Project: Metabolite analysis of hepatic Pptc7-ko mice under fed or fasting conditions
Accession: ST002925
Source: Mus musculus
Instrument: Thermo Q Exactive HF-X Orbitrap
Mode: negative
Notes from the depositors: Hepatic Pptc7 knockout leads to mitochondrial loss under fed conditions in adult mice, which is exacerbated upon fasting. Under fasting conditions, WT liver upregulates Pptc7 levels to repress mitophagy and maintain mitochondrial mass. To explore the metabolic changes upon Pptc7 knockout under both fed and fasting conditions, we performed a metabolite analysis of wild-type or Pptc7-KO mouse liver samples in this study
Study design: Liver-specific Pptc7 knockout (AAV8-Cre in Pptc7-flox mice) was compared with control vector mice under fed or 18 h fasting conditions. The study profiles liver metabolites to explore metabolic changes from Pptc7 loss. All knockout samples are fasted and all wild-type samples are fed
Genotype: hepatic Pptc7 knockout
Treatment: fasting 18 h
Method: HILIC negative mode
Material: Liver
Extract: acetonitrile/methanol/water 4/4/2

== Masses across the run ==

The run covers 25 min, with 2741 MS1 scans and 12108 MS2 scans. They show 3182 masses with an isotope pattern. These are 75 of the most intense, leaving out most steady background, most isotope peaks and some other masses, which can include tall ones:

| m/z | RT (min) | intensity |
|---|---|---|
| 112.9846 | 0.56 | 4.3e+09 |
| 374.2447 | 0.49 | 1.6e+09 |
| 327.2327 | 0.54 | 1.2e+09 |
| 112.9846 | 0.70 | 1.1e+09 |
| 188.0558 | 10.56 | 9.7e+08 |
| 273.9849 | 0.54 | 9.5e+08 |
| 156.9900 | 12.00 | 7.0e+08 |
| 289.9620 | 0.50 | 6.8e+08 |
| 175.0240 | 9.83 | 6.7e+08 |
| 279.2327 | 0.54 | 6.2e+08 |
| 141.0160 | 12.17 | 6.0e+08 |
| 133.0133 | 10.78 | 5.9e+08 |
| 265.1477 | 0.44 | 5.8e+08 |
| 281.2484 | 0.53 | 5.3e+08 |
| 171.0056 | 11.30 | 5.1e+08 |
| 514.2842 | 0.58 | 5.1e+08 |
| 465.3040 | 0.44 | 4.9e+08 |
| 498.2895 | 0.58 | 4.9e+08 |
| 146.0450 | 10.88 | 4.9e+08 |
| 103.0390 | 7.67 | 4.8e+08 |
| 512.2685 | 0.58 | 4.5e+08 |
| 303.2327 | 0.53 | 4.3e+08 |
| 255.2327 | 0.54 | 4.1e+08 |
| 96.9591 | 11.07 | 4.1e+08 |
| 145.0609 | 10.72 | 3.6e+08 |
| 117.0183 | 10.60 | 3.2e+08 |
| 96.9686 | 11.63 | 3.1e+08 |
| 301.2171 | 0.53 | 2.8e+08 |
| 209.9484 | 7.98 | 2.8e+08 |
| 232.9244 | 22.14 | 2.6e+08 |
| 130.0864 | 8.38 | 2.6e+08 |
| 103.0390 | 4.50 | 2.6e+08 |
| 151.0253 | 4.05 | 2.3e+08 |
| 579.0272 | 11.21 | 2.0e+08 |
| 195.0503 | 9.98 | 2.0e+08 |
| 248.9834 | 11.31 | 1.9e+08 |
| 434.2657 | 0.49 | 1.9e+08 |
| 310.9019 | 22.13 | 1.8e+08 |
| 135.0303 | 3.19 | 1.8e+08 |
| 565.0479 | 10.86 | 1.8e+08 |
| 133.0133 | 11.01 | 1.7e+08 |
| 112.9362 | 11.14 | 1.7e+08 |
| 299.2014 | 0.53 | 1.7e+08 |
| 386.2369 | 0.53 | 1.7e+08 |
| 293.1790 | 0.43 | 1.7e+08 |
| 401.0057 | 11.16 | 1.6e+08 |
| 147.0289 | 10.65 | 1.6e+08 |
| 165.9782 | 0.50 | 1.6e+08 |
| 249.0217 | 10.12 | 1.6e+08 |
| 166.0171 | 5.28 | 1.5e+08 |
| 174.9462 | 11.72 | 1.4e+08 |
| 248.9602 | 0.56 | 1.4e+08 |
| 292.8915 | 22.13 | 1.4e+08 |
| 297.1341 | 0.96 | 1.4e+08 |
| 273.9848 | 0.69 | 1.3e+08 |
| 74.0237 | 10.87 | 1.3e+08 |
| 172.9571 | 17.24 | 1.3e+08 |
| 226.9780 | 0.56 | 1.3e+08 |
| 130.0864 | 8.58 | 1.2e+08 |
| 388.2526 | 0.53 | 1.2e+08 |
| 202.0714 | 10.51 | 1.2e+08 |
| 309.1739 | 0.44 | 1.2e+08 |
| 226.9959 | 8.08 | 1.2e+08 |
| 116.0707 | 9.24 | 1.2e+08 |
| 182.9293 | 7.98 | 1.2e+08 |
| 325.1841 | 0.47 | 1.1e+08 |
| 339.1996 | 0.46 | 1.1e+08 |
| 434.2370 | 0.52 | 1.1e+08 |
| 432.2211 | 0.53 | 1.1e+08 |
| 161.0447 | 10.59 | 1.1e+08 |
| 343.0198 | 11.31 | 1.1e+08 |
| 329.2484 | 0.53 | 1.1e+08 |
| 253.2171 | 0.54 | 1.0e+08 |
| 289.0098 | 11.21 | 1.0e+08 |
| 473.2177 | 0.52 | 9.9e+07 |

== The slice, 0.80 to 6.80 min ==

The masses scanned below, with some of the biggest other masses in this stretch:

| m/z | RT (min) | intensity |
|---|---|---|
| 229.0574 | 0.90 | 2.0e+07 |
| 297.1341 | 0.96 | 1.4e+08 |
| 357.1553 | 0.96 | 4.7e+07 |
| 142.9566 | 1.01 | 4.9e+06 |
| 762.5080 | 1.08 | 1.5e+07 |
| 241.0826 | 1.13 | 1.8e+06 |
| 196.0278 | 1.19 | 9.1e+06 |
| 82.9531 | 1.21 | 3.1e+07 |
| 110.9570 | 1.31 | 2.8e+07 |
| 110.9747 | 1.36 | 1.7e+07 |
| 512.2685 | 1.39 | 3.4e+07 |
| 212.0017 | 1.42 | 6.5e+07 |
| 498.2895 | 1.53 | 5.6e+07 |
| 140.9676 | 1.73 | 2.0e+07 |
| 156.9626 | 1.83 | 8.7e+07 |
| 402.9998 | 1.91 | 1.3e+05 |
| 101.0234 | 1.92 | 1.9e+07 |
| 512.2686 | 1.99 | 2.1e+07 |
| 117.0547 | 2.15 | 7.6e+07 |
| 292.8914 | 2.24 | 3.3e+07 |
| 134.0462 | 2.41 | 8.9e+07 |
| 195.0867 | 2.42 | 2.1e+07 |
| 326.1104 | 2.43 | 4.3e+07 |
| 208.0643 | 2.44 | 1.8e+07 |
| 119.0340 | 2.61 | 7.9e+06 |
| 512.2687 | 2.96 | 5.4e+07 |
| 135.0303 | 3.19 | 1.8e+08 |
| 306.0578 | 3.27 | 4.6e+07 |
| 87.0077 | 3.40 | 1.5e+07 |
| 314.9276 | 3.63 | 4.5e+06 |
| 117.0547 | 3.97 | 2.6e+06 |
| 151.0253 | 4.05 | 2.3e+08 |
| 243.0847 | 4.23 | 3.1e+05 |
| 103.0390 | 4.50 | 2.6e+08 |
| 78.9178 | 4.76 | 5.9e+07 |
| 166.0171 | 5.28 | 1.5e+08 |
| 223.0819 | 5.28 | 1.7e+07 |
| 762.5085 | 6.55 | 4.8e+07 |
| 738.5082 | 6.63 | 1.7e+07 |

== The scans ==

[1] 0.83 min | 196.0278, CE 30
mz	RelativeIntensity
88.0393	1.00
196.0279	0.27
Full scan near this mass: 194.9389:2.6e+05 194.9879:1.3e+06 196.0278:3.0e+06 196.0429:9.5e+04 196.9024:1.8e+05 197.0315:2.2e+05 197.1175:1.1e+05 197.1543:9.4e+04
Ion formula probably C5H10NO5S-.
Assigned peaks:
- 88.0393 C3H6NO2-
- 196.0279 precursor
Structure candidates for C5H11NO5S [M-H]-, most likely first:
- Tauropine, CC(NCCS(=O)(=O)O)C(=O)O 0.47
- other 0.53

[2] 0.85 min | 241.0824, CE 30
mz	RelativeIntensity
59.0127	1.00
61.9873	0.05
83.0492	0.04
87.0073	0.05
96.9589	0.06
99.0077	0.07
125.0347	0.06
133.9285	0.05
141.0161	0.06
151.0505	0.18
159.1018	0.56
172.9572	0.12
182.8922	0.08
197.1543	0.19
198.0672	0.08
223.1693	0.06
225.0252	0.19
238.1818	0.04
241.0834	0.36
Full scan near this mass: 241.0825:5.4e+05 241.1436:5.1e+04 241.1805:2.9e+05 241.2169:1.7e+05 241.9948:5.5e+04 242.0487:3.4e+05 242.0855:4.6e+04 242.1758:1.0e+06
Tentatively Thymidine, Cc1cn(C2CC(O)C(CO)O2)c(=O)[nH]c1=O (C10H14N2O5, [M-H]-).
Assigned peaks:
- 59.0127 C2H3O2-
- 83.0492 C5H7O-
- 87.0073 C3H3O3-
- 99.0077 C4H3O3-
- 125.0347 C5H5N2O2-
- 151.0505 C7H7N2O2-
- 241.0834 precursor
Structure candidates for C10H14N2O5 [M-H]-, most likely first:
- Thymidine, Cc1cn(C2CC(O)C(CO)O2)c(=O)[nH]c1=O 0.61
- COc1ccn(C2CC(O)C(CO)O2)c(=O)n1 0.03
- other 0.36

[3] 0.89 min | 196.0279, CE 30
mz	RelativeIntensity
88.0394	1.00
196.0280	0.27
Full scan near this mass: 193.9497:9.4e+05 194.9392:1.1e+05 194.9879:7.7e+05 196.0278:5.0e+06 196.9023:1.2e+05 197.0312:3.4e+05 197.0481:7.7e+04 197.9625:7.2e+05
Ion formula probably C5H10NO5S-.
Assigned peaks:
- 88.0394 C3H6NO2-
- 196.0280 precursor
Structure candidates for C5H11NO5S [M-H]-, most likely first:
- Tauropine, CC(NCCS(=O)(=O)O)C(=O)O 0.47
- other 0.53

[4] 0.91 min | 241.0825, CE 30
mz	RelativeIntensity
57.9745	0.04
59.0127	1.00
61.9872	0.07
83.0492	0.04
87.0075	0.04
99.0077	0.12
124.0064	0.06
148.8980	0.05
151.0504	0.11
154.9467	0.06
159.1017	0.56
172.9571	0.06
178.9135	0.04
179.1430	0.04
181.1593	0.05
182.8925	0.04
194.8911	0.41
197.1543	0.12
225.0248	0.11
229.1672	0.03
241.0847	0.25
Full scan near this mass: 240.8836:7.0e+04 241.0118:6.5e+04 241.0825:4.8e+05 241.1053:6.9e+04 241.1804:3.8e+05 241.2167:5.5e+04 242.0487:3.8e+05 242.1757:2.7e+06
Tentatively Thymidine, Cc1cn(C2CC(O)C(CO)O2)c(=O)[nH]c1=O (C10H14N2O5, [M-H]-). Class: Pyrimidine nucleosides. The spectrum may be mixed.
Assigned peaks:
- 59.0127 C2H3O2-
- 99.0077 C4H3O3-
- 151.0504 C7H7N2O2-
Structure candidates for C10H14N2O5 [M-H]-, most likely first:
- Thymidine, Cc1cn(C2CC(O)C(CO)O2)c(=O)[nH]c1=O 0.61
- COc1ccn(C2CC(O)C(CO)O2)c(=O)n1 0.03
- other 0.36

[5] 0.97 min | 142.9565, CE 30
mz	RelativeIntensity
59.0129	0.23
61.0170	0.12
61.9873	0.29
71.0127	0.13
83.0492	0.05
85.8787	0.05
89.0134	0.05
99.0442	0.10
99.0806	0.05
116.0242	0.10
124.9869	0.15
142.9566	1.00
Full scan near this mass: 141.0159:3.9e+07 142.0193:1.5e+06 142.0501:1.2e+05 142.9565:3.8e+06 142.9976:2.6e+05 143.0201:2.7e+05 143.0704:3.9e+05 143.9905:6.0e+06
Unassigned.

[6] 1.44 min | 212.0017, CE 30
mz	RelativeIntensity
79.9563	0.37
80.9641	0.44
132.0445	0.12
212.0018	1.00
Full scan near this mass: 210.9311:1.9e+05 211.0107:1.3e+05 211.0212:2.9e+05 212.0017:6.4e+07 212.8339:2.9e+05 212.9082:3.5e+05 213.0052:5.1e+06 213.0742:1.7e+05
Tentatively Indoxyl sulfate, O=S(=O)(O)Oc1c[nH]c2ccccc12 (C8H7NO4S, [M-H]-). Class: Organic sulfuric acids and derivatives.
Assigned peaks:
- 80.9641 HO3S-
- 132.0445 C8H6NO-
- 212.0018 precursor
Structure candidates for C8H7NO4S [M-H]-, most likely first:
- Indoxyl sulfate, O=S(=O)(O)Oc1c[nH]c2ccccc12 0.64
- O=S(=O)(O)Oc1ccc2[nH]ccc2c1 (in silico) 0.03
- other 0.33

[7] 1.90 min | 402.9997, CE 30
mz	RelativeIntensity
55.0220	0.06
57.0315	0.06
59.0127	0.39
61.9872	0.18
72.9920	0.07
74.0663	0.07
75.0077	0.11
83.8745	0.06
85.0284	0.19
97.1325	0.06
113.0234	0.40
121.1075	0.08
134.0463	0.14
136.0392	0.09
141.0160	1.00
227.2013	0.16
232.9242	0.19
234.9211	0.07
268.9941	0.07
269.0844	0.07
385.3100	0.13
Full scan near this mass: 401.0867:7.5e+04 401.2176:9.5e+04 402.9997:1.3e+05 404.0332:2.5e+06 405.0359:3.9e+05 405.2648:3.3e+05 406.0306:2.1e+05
Not annotated.

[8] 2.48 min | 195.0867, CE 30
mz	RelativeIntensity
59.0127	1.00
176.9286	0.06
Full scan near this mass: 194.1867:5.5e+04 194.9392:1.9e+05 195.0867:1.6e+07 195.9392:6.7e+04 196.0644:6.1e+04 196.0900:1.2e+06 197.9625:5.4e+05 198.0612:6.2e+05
Ion formula probably C7H15O6-.
Assigned peaks:
- 59.0127 C2H3O2-

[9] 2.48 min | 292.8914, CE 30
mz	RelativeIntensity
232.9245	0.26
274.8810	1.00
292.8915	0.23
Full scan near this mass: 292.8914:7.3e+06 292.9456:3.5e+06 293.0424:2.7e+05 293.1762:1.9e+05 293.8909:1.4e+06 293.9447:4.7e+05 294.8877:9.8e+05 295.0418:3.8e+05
Ion formula probably C5H3Cl2O8S-.
Assigned peaks:
- 232.9245 C4H3Cl2O7-
- 274.8810 C5HCl2O7S-
- 292.8915 precursor

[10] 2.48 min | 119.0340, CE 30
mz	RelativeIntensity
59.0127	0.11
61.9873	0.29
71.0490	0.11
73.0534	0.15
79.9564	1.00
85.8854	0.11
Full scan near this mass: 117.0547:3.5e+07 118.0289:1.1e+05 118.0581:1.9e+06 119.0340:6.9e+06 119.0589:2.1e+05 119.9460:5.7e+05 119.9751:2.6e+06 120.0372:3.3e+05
Neutral losses: C2H4O2 to 59.0127.

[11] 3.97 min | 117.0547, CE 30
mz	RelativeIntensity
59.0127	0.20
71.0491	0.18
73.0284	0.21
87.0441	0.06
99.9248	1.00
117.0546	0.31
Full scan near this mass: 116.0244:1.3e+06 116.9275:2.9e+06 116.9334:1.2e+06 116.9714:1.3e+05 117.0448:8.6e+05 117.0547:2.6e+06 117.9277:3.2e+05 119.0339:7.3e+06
Unassigned. The spectrum may be mixed.

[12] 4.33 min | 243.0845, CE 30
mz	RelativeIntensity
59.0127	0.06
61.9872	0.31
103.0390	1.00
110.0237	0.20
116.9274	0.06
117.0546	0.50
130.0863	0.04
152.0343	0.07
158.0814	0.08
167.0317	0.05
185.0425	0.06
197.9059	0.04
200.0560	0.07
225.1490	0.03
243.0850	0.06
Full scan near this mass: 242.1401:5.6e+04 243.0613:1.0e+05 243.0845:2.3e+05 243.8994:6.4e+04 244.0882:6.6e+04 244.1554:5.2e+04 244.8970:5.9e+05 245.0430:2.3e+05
Ion formula probably C11H15O6-.
Assigned peaks:
- 59.0127 C2H3O2-
- 103.0390 C4H7O3-
- 117.0546 C5H9O3-
- 243.0850 precursor

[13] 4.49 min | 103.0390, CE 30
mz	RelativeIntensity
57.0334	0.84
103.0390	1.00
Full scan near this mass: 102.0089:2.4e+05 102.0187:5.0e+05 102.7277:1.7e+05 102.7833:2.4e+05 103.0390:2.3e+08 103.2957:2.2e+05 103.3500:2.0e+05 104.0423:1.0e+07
Neutral losses: CH2O2 to 57.0334.

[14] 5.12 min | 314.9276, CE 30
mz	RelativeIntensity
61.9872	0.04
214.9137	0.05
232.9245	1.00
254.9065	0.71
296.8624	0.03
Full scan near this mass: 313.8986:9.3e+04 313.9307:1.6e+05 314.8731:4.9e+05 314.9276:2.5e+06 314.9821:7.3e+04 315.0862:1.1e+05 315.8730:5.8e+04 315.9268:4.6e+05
Reads as inorganic or metal-containing ion.

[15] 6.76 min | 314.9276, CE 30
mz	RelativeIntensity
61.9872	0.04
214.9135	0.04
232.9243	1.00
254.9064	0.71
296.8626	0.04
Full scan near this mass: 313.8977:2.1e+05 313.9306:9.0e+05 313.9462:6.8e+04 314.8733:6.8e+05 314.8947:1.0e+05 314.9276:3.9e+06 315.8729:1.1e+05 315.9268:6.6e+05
Reads as inorganic or metal-containing ion.

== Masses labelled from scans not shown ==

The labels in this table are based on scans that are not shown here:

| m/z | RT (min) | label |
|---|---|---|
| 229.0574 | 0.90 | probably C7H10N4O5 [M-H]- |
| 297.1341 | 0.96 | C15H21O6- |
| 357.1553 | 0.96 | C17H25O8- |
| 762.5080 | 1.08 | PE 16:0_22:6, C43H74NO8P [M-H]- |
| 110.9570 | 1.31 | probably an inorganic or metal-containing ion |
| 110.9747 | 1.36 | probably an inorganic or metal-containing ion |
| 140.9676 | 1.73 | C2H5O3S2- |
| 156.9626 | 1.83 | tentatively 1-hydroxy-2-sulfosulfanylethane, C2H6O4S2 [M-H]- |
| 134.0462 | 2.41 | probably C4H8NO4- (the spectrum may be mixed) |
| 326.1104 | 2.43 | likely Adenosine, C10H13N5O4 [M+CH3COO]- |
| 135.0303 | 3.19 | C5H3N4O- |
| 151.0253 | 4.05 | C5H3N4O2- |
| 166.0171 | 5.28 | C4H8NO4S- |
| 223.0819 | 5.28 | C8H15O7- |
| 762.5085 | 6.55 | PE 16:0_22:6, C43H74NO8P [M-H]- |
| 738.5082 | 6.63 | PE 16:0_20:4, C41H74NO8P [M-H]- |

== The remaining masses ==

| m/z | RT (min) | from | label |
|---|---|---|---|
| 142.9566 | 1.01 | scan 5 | no label |
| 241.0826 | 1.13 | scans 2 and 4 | tentatively Thymidine, C10H14N2O5 [M-H]- |
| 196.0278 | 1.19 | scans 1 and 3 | tentatively C5H10NO5S- |
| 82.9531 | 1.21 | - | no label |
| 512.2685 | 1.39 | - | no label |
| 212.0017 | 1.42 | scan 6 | tentatively Indoxyl sulfate, C8H7NO4S [M-H]- |
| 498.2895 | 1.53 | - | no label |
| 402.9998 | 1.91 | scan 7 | no label |
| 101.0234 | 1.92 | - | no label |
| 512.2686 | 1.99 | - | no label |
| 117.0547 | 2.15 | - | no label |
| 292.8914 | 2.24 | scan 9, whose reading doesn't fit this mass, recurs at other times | no label (perhaps background, or a peak's tail) |
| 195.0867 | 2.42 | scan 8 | tentatively C7H15O6- |
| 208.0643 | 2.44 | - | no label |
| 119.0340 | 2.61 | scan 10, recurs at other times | no label (perhaps background, or a peak's tail) |
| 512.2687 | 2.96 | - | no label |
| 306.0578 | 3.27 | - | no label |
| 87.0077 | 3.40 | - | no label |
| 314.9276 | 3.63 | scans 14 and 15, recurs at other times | probably an inorganic or metal-containing ion (perhaps background, or a peak's tail) |
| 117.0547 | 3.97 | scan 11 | no label |
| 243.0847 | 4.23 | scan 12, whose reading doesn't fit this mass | no label |
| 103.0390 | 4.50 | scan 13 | no label |
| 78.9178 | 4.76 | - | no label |